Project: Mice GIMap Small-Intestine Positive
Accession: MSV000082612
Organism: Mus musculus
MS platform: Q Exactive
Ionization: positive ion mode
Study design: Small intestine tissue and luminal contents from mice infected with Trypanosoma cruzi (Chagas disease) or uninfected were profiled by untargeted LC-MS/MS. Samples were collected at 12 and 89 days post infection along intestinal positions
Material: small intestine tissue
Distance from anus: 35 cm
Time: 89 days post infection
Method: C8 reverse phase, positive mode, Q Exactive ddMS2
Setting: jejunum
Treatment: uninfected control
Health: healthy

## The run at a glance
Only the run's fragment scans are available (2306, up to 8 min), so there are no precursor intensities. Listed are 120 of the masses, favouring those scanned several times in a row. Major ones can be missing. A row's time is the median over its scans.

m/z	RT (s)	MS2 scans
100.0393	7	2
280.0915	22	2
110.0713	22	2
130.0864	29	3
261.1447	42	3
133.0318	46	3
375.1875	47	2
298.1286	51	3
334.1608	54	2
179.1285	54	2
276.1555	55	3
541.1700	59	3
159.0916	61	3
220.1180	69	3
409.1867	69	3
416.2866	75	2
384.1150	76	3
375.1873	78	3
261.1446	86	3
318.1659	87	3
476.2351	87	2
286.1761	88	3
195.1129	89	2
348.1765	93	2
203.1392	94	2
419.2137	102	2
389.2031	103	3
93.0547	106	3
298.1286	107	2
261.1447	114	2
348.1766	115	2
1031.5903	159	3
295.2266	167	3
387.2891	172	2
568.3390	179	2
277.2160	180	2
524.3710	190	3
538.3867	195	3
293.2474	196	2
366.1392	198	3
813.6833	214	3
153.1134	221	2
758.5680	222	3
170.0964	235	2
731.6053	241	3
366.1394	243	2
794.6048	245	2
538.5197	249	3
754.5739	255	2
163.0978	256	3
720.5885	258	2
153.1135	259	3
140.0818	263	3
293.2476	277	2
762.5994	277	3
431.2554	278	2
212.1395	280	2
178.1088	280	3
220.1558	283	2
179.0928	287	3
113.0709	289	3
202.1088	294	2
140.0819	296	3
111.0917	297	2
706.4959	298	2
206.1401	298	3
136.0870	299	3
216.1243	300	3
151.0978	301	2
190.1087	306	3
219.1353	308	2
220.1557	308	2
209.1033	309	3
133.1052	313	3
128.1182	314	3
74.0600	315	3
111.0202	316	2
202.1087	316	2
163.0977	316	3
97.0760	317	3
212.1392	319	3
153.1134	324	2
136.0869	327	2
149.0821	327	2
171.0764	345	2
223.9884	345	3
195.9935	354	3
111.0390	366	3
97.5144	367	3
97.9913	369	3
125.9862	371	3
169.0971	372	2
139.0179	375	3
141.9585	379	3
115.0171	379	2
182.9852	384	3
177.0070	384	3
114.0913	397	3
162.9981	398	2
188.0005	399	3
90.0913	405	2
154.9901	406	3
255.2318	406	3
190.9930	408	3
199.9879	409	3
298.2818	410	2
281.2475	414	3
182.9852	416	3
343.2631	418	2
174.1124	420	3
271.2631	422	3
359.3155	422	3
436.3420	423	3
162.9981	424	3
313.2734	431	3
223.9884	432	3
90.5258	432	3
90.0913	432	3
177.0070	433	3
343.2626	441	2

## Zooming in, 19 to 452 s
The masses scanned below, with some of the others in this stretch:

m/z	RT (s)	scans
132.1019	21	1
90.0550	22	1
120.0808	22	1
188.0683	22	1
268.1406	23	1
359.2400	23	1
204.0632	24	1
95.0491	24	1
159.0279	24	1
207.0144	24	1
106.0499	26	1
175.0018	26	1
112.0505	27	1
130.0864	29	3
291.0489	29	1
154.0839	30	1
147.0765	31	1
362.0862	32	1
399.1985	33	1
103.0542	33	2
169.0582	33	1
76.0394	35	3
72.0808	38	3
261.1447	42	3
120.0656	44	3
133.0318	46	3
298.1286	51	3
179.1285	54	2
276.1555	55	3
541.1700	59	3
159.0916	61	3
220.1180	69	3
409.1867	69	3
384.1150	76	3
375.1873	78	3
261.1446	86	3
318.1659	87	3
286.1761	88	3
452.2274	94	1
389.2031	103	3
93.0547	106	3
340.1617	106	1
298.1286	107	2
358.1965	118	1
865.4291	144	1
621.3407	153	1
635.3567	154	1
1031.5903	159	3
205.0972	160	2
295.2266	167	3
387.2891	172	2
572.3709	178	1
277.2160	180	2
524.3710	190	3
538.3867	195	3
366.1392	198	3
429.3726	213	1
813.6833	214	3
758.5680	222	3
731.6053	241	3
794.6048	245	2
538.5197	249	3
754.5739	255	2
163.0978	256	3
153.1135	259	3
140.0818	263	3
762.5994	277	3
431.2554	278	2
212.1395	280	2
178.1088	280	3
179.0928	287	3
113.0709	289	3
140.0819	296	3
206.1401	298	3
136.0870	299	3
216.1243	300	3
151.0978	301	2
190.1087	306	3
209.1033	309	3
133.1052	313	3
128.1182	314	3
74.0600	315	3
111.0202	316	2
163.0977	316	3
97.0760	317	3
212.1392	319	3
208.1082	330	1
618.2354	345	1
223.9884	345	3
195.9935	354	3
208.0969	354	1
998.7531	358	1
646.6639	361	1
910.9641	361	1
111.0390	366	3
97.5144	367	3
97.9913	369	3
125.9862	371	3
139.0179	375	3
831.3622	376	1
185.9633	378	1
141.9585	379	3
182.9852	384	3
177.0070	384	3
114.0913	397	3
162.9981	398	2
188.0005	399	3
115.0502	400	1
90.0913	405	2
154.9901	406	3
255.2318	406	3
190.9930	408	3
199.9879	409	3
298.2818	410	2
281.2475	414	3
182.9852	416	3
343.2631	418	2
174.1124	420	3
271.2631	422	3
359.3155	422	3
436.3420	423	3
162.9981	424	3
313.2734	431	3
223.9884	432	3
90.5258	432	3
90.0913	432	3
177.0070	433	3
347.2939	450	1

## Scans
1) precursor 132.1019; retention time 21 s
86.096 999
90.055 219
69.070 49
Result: Fragments: 90.055 C3H8NO2+, 86.096 C5H12N+, 69.070 C5H9+. Tentatively Leucine, CC(C)CC(N)C(=O)O or a related isomer (C6H13NO2, [M+H]+). (p = 0.55) Likely class: Carboxylic acids and derivatives.

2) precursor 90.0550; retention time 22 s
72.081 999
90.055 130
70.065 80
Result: The ion is C3H8NO2+. Much of the strong signal is not assigned to this ion.

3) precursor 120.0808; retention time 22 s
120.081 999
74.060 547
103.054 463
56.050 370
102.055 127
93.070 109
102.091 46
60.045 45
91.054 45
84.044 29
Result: Peaks explained: 103.054 C8H7+, 56.050 C3H6N+. The ion is C8H10N+. (p = 1.00)

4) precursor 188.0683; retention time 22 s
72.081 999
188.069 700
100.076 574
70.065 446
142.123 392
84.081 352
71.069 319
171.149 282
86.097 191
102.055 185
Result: Best ion formula, uncertain: C9H11NNaO2+. This ion alone may not settle the call.

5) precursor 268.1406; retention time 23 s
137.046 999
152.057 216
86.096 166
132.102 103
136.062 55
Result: Assigned ions: 152.057 C5H6N5O+, 137.046 C5H5N4O+. Likely formula C11H17N5O3 ([M+H]+, ion C11H18N5O3+). (p = 0.90) Likely class: Carboxylic acids and derivatives.

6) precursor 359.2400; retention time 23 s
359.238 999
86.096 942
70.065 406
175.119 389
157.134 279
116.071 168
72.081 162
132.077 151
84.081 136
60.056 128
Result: Likely formula C15H30N6O4 ([M+H]+, ion C15H31N6O4+). (p = 0.95).
Ranked candidates for C15H30N6O4 [M+H]+:
- alanylleucylarginine, CC(C)CC(NC(=O)C(C)N)C(=O)NC(CCCN=C(N)N)C(=O)O, p=7%
- alanylisoleucylarginine, CCC(C)C(NC(=O)C(C)N)C(=O)NC(CCCN=C(N)N)C(=O)O, p=4%
- something else, p=89%

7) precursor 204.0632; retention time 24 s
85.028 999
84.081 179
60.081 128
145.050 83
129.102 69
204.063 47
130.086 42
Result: Likely formula C9H11NO3 ([M+Na]+, ion C9H11NNaO3+). This ion alone may not settle the call. (p = 0.86)

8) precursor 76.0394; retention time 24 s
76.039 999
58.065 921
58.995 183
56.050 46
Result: The ion is C2H6NO2+.

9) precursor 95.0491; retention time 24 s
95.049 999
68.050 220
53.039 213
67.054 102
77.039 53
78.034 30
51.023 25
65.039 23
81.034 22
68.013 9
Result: Assigned product ions: 81.034 C5H5O+, 77.039 C6H5+, 67.054 C5H7+, 65.039 C5H5+, 53.039 C4H5+, 51.023 C4H3+. The ion is C6H7O+. (p = 1.00)

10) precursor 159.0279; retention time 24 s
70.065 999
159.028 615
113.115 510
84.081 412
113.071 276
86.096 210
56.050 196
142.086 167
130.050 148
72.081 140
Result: The ion is C5H4N4NaO+. Possibly formed in the source. Much of the strong signal is not assigned to this ion.

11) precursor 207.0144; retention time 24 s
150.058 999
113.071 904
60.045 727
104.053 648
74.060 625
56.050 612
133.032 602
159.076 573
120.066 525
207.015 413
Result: Best ion formula, uncertain: C5H9KN2NaO3+. This ion alone may not settle the call.

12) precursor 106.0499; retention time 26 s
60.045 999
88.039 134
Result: Assigned ions: 88.039 C3H6NO2+, 60.045 C2H6NO+. Likely SERINE, NC(CO)C(=O)O (C3H7NO3, [M+H]+). (p = 0.81).
Ranked candidates for C3H7NO3 [M+H]+:
- SERINE, NC(CO)C(=O)O, p=81%
- something else, p=19%

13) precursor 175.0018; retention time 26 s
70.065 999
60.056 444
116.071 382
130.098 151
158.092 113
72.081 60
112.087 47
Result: Best ion formula, uncertain: C5H4KN4O+. This ion alone may not settle the call. Much of the strong signal is not assigned to this ion.

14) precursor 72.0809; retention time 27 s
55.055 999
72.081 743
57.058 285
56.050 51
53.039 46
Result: Assigned ions: 56.050 C3H6N+, 55.055 C4H7+. The ion is C4H10N+. Possibly formed in the source. (p = 1.00)

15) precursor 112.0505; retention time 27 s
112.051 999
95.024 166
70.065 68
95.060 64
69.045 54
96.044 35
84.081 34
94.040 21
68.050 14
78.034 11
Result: Assigned product ions: 95.024 C4H3N2O+, 94.040 C4H4N3+, 69.045 C3H5N2+. [M+H]+ of C4H5N3O; best candidate, uncertain: Cytosine, N=c1ccnc(O)[nH]1. (p = 0.64). Likely class: Diazines.
Ranked candidates for C4H5N3O [M+H]+:
- Cytosine, N=c1ccnc(O)[nH]1, p=64%
- something else, p=36%

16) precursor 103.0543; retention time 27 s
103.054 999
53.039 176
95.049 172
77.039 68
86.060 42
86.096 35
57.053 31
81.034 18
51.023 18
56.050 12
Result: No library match. Formula: undetermined. Fragments with one fitting formula: 77.039 C6H5+, 51.023 C4H3+.

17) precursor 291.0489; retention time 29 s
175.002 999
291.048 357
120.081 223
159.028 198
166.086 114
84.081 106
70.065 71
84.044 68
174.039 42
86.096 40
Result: [M+K]+ of C10H12N4O4; best candidate, uncertain: Deoxyinosine, O=c1[nH]cnc2c1ncn2C1CC(O)C(CO)O1. This ion alone may not settle the call. (p = 0.62)

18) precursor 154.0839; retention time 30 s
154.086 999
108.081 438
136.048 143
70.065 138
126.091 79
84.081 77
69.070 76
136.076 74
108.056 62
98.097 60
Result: Fragments: 126.091 C7H12NO+, 108.081 C7H10N+, 84.081 C5H10N+, 70.065 C4H8N+. Likely formula C8H11NO2 ([M+H]+, ion C8H12NO2+). (p = 0.72)

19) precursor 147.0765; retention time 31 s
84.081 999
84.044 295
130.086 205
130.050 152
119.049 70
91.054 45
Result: Assigned product ions: 130.050 C5H8NO3+, 84.044 C4H6NO+. The ion is C5H11N2O3+.

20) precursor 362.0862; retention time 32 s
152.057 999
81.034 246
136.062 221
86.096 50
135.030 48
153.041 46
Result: Assigned ions: 153.041 C5H5N4O2+, 152.057 C5H6N5O+, 136.062 C5H6N5+, 135.030 C5H3N4O+, 86.096 C5H12N+, 81.034 C5H5O+. Likely formula C11H16N5O7P ([M+H]+, ion C11H17N5O7P+). (p = 0.99).
Ranked candidates for C11H16N5O7P [M+H]+:
- COP(=O)(O)OCC1OC(n2cnc3c(=O)[nH]c(N)nc32)CC1O, p=17%
- COC1CC(n2cnc3c(=O)[nH]c(N)nc32)OC1COP(=O)(O)O, p=6%
- something else, p=77%

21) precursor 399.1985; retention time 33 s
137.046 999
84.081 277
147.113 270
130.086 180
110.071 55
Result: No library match. Formula candidates: C16H27N6O6+ 0.57. If right, neutral C16H26N6O6, [M+H]+. If C16H27N6O6+: fragment formulas: 147.113 C6H15N2O2+, 137.046 C5H5N4O+, 84.081 C5H10N+.

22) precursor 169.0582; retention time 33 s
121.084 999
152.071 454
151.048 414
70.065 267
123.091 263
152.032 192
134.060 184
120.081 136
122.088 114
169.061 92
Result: Fragments: 152.032 C5H7NNaO3+, 151.048 C5H8N2NaO2+, 70.065 C4H8N+. The ion is C5H10N2NaO3+. Much of the strong signal is not assigned to this ion.

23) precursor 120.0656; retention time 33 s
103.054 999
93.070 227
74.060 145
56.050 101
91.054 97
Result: Assigned product ions: 74.060 C3H8NO+, 56.050 C3H6N+. Likely formula C4H9NO3 ([M+H]+, ion C4H10NO3+).

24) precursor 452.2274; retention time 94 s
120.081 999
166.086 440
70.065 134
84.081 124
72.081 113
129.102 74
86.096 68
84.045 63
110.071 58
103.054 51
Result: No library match. Formula: undetermined. Fragments with one fitting formula: 129.102 C6H13N2O+, 120.081 C8H10N+, 84.081 C5H10N+, 72.081 C4H10N+, 70.065 C4H8N+.

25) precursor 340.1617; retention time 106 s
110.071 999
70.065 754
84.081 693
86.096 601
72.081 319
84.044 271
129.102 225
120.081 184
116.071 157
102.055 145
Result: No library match. Formula candidates: C14H22N5O5+ 0.68. If right, neutral C14H21N5O5, [M+H]+. If C14H22N5O5+: assigned product ions: 110.071 C5H8N3+, 70.065 C4H8N+.

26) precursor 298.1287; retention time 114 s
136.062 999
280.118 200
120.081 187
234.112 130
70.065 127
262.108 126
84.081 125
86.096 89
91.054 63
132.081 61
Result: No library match. Formula: undetermined. Mass differences fit H2O to 280.118, 2 H2O to 262.108, CH2O2 + H2O to 234.112. Fragments with one fitting formula: 136.062 C5H6N5+, 120.081 C8H10N+, 86.096 C5H12N+, 84.081 C5H10N+, 70.065 C4H8N+.

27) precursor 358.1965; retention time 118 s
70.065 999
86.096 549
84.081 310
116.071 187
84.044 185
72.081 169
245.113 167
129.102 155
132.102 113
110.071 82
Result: Tentatively Ile-Pro-Glu, CCC(C)C(N)C(=O)N1CCCC1C(=O)NC(CCC(=O)O)C(=O)O or a related isomer (C16H27N3O6, [M+H]+). (p = 0.50)

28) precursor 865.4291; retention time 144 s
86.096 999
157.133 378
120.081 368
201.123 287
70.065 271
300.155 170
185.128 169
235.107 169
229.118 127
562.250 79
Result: Assigned product ions: 157.133 C8H17N2O+, 86.096 C5H12N+. Best ion formula, uncertain: C39H61N8O14+. (p = 0.65)

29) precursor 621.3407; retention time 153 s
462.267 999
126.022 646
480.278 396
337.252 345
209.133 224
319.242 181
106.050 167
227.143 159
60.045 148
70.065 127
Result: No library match. Formula: undetermined. Fragments with one fitting formula: 106.050 C3H8NO3+, 70.065 C4H8N+, 60.045 C2H6NO+.

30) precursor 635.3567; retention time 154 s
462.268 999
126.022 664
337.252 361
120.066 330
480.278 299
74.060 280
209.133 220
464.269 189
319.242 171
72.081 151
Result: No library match. Formula: undetermined. Fragments with one fitting formula: 120.066 C4H10NO3+, 74.060 C3H8NO+, 72.081 C4H10N+.

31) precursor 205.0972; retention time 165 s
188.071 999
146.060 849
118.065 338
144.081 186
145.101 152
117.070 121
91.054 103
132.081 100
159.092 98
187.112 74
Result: Peaks explained: 188.071 C11H10NO2+, 146.060 C9H8NO+, 144.081 C10H10N+, 118.065 C8H8N+. Likely formula C11H12N2O2 ([M+H]+, ion C11H13N2O2+). (p = 0.94)

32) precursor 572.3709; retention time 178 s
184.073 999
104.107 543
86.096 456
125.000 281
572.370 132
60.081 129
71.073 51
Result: Best ion formula, uncertain: C28H56NNaO7P+. (p = 0.88) Likely class: Glycerophospholipids. This ion alone may not settle the call.

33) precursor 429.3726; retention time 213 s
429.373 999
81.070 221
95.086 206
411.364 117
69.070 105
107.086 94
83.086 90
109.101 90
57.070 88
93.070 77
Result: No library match. Formula: undetermined. Fragments with one fitting formula: 107.086 C8H11+, 95.086 C7H11+, 83.086 C6H11+, 81.070 C6H9+, 69.070 C5H9+.

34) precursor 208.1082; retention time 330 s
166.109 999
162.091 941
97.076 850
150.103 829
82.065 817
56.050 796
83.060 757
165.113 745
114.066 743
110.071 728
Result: Best ion formula, uncertain: C10H14N3O2+. This spectrum alone may not be enough to confirm it. (p = 0.57)

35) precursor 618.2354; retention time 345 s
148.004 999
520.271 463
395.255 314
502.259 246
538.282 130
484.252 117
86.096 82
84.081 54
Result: Assigned ions: 538.282 C26H45NNaO7S+, 520.271 C26H43NNaO6S+, 86.096 C5H12N+, 84.081 C5H10N+. Tentatively 3-Sulfocholyltaurine, CC(CCC(=O)NCCS(=O)(=O)O)C1CCC2C3C(O)CC4CC(OS(=O)(=O)O)CCC4(C)C3CC(O)C12C or a related isomer (C26H45NO10S2, [M+Na]+). (p = 0.51).
Ranked candidates for C26H45NO10S2 [M+Na]+:
- 3-Sulfocholyltaurine, CC(CCC(=O)NCCS(=O)(=O)O)C1CCC2C3C(O)CC4CC(OS(=O)(=O)O)CCC4(C)C3CC(O)C12C, p=14%
- CC(CCC(=O)NCCS(=O)(=O)O)C1CCC2C3C(OS(=O)(=O)O)CC4CC(O)CCC4(C)C3CC(O)C12C, p=9%
- CC(CCC(=O)NCCS(=O)(=O)O)C1CCC2C3C(OS(=O)(=O)O)C(O)C4CC(O)CCC4(C)C3CCC12C, p=7%
- something else, p=70%

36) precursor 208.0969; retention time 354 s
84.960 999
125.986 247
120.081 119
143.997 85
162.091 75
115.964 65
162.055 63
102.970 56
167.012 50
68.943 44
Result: Peaks explained: 162.091 C10H12NO+, 162.055 C9H8NO2+, 120.081 C8H10N+. Best ion formula, uncertain: C11H14NO3+. Much of the strong signal is not assigned to this ion.

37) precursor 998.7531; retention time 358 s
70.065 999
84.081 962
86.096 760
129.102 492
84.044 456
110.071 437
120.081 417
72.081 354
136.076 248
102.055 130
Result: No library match. Formula: undetermined. Fragments with one fitting formula: 129.102 C6H13N2O+, 86.096 C5H12N+, 84.081 C5H10N+, 84.044 C4H6NO+, 70.065 C4H8N+.

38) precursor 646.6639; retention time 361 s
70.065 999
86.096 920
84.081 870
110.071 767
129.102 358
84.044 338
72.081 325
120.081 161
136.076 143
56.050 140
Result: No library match. Formula: undetermined. Fragments with one fitting formula: 129.102 C6H13N2O+, 110.071 C5H8N3+, 86.096 C5H12N+, 84.081 C5H10N+, 70.065 C4H8N+.

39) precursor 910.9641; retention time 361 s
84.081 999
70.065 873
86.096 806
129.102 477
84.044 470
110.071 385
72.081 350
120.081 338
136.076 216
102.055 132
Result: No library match. Formula: undetermined. Fragments with one fitting formula: 129.102 C6H13N2O+, 86.096 C5H12N+, 84.081 C5H10N+, 84.044 C4H6NO+, 70.065 C4H8N+.

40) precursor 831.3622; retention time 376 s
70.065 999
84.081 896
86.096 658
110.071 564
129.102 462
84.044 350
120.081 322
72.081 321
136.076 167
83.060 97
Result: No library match. Formula: undetermined. Fragments with one fitting formula: 129.102 C6H13N2O+, 110.071 C5H8N3+, 86.096 C5H12N+, 84.081 C5H10N+, 70.065 C4H8N+.

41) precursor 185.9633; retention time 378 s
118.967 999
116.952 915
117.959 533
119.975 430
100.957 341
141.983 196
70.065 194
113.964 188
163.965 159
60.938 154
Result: Reads as inorganic or metal-containing ion. (p = 0.80)

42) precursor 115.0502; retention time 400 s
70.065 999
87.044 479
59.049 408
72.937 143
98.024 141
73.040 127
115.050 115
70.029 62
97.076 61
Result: Likely formula C4H6N2O2 ([M+H]+, ion C4H7N2O2+).

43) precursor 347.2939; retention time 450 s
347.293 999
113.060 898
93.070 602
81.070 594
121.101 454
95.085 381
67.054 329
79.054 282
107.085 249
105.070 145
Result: Fragments: 113.060 C6H9O2+, 93.070 C7H9+, 81.070 C6H9+. A weak lead: FA 22:4 methyl ester, C23H38O2, [M+H]+. (p = 0.59)

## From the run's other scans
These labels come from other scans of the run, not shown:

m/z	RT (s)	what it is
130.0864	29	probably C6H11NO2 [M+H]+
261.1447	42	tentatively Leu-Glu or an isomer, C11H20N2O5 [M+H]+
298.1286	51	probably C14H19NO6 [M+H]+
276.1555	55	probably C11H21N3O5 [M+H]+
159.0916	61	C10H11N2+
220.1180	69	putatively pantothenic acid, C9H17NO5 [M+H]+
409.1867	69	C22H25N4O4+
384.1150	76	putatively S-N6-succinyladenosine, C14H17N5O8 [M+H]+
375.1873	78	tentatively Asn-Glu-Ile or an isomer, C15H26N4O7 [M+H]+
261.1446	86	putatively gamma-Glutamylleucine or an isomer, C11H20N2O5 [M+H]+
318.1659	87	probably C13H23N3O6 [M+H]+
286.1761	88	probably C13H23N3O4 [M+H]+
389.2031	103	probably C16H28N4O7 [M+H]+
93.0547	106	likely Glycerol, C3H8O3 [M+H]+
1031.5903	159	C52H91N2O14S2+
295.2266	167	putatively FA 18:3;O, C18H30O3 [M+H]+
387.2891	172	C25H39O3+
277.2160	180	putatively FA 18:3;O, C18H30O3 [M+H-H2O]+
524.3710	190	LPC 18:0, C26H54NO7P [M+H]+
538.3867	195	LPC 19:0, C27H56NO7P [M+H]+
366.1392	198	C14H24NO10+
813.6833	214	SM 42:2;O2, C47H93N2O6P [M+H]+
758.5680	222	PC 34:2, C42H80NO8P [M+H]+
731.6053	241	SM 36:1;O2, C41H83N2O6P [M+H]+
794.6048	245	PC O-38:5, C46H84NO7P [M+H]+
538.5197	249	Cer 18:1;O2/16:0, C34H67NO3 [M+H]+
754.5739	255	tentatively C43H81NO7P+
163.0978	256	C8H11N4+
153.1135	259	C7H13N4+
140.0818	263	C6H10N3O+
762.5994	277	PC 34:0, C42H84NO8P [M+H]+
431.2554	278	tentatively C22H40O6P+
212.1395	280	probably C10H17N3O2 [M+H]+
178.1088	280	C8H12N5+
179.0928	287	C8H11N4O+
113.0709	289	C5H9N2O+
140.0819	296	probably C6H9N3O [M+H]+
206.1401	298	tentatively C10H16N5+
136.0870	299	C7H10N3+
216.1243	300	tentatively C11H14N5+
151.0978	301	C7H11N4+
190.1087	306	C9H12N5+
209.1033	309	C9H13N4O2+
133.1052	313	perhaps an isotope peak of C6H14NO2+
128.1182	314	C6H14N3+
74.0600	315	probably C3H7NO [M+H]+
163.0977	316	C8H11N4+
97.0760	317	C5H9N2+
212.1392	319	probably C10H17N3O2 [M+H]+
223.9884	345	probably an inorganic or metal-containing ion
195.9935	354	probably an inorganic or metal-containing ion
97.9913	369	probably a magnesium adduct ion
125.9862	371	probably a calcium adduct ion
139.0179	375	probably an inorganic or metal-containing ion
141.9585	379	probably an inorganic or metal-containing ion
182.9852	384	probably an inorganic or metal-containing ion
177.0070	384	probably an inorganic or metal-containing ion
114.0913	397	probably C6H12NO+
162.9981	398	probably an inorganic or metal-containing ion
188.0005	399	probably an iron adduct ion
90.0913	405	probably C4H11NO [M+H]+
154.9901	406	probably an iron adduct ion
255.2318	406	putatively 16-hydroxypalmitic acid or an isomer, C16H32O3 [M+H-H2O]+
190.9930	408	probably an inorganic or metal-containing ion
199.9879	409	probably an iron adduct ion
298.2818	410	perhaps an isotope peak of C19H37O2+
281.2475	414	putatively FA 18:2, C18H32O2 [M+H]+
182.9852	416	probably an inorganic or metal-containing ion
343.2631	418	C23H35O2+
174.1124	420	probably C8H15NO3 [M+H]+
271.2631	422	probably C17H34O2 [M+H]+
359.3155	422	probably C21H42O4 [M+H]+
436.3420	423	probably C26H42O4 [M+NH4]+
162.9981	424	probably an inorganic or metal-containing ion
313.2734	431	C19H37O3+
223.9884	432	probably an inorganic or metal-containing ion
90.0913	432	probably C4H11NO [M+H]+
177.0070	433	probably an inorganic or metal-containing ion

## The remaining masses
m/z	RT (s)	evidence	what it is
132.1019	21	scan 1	tentatively Leucine or an isomer, C6H13NO2 [M+H]+
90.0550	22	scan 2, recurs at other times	probably C3H8NO2+ (the spectrum may be mixed) (perhaps background, or a peak's tail)
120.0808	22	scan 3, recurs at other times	C8H10N+ (perhaps background, or a peak's tail)
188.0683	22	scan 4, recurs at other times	tentatively C9H11NNaO2+ (perhaps background, or a peak's tail)
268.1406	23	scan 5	probably C11H17N5O3 [M+H]+
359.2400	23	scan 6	probably C15H30N6O4 [M+H]+
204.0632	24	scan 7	probably C9H11NO3 [M+Na]+
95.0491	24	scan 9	C6H7O+
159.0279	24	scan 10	probably C5H4N4NaO+ (the spectrum may be mixed)
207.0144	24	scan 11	tentatively C5H9KN2NaO3+
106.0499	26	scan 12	likely SERINE, C3H7NO3 [M+H]+
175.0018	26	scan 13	tentatively C5H4KN4O+ (the spectrum may be mixed)
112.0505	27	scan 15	tentatively Cytosine, C4H5N3O [M+H]+
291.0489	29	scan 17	tentatively Deoxyinosine, C10H12N4O4 [M+K]+
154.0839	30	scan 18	probably C8H11NO2 [M+H]+
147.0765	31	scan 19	probably C5H11N2O3+
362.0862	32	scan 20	probably C11H16N5O7P [M+H]+
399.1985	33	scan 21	no label
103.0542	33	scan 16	no label
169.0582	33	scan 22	probably C5H10N2NaO3+ (the spectrum may be mixed)
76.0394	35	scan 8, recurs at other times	probably C2H6NO2+ (perhaps background, or a peak's tail)
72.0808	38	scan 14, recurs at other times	C4H10N+ (perhaps background, or a peak's tail)
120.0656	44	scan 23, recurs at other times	probably C4H9NO3 [M+H]+ (perhaps background, or a peak's tail)
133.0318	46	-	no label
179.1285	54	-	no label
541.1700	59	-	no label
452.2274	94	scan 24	no label
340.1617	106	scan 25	no label
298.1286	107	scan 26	no label
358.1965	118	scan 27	tentatively Ile-Pro-Glu or an isomer, C16H27N3O6 [M+H]+
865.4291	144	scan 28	tentatively C39H61N8O14+
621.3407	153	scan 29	no label
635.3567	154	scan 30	no label
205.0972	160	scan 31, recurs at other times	probably C11H12N2O2 [M+H]+ (perhaps background, or a peak's tail)
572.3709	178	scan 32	tentatively C28H56NNaO7P+
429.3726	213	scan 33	no label
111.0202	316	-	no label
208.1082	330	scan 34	tentatively C10H14N3O2+
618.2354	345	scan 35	tentatively 3-Sulfocholyltaurine or an isomer, C26H45NO10S2 [M+Na]+
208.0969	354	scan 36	tentatively C11H14NO3+ (the spectrum may be mixed)
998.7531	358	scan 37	no label
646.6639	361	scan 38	no label
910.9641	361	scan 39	no label
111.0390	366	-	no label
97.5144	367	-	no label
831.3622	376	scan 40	no label
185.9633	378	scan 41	probably an inorganic or metal-containing ion
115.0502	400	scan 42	probably C4H6N2O2 [M+H]+
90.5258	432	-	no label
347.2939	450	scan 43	tentatively FA 22:4 methyl ester, C23H38O2 [M+H]+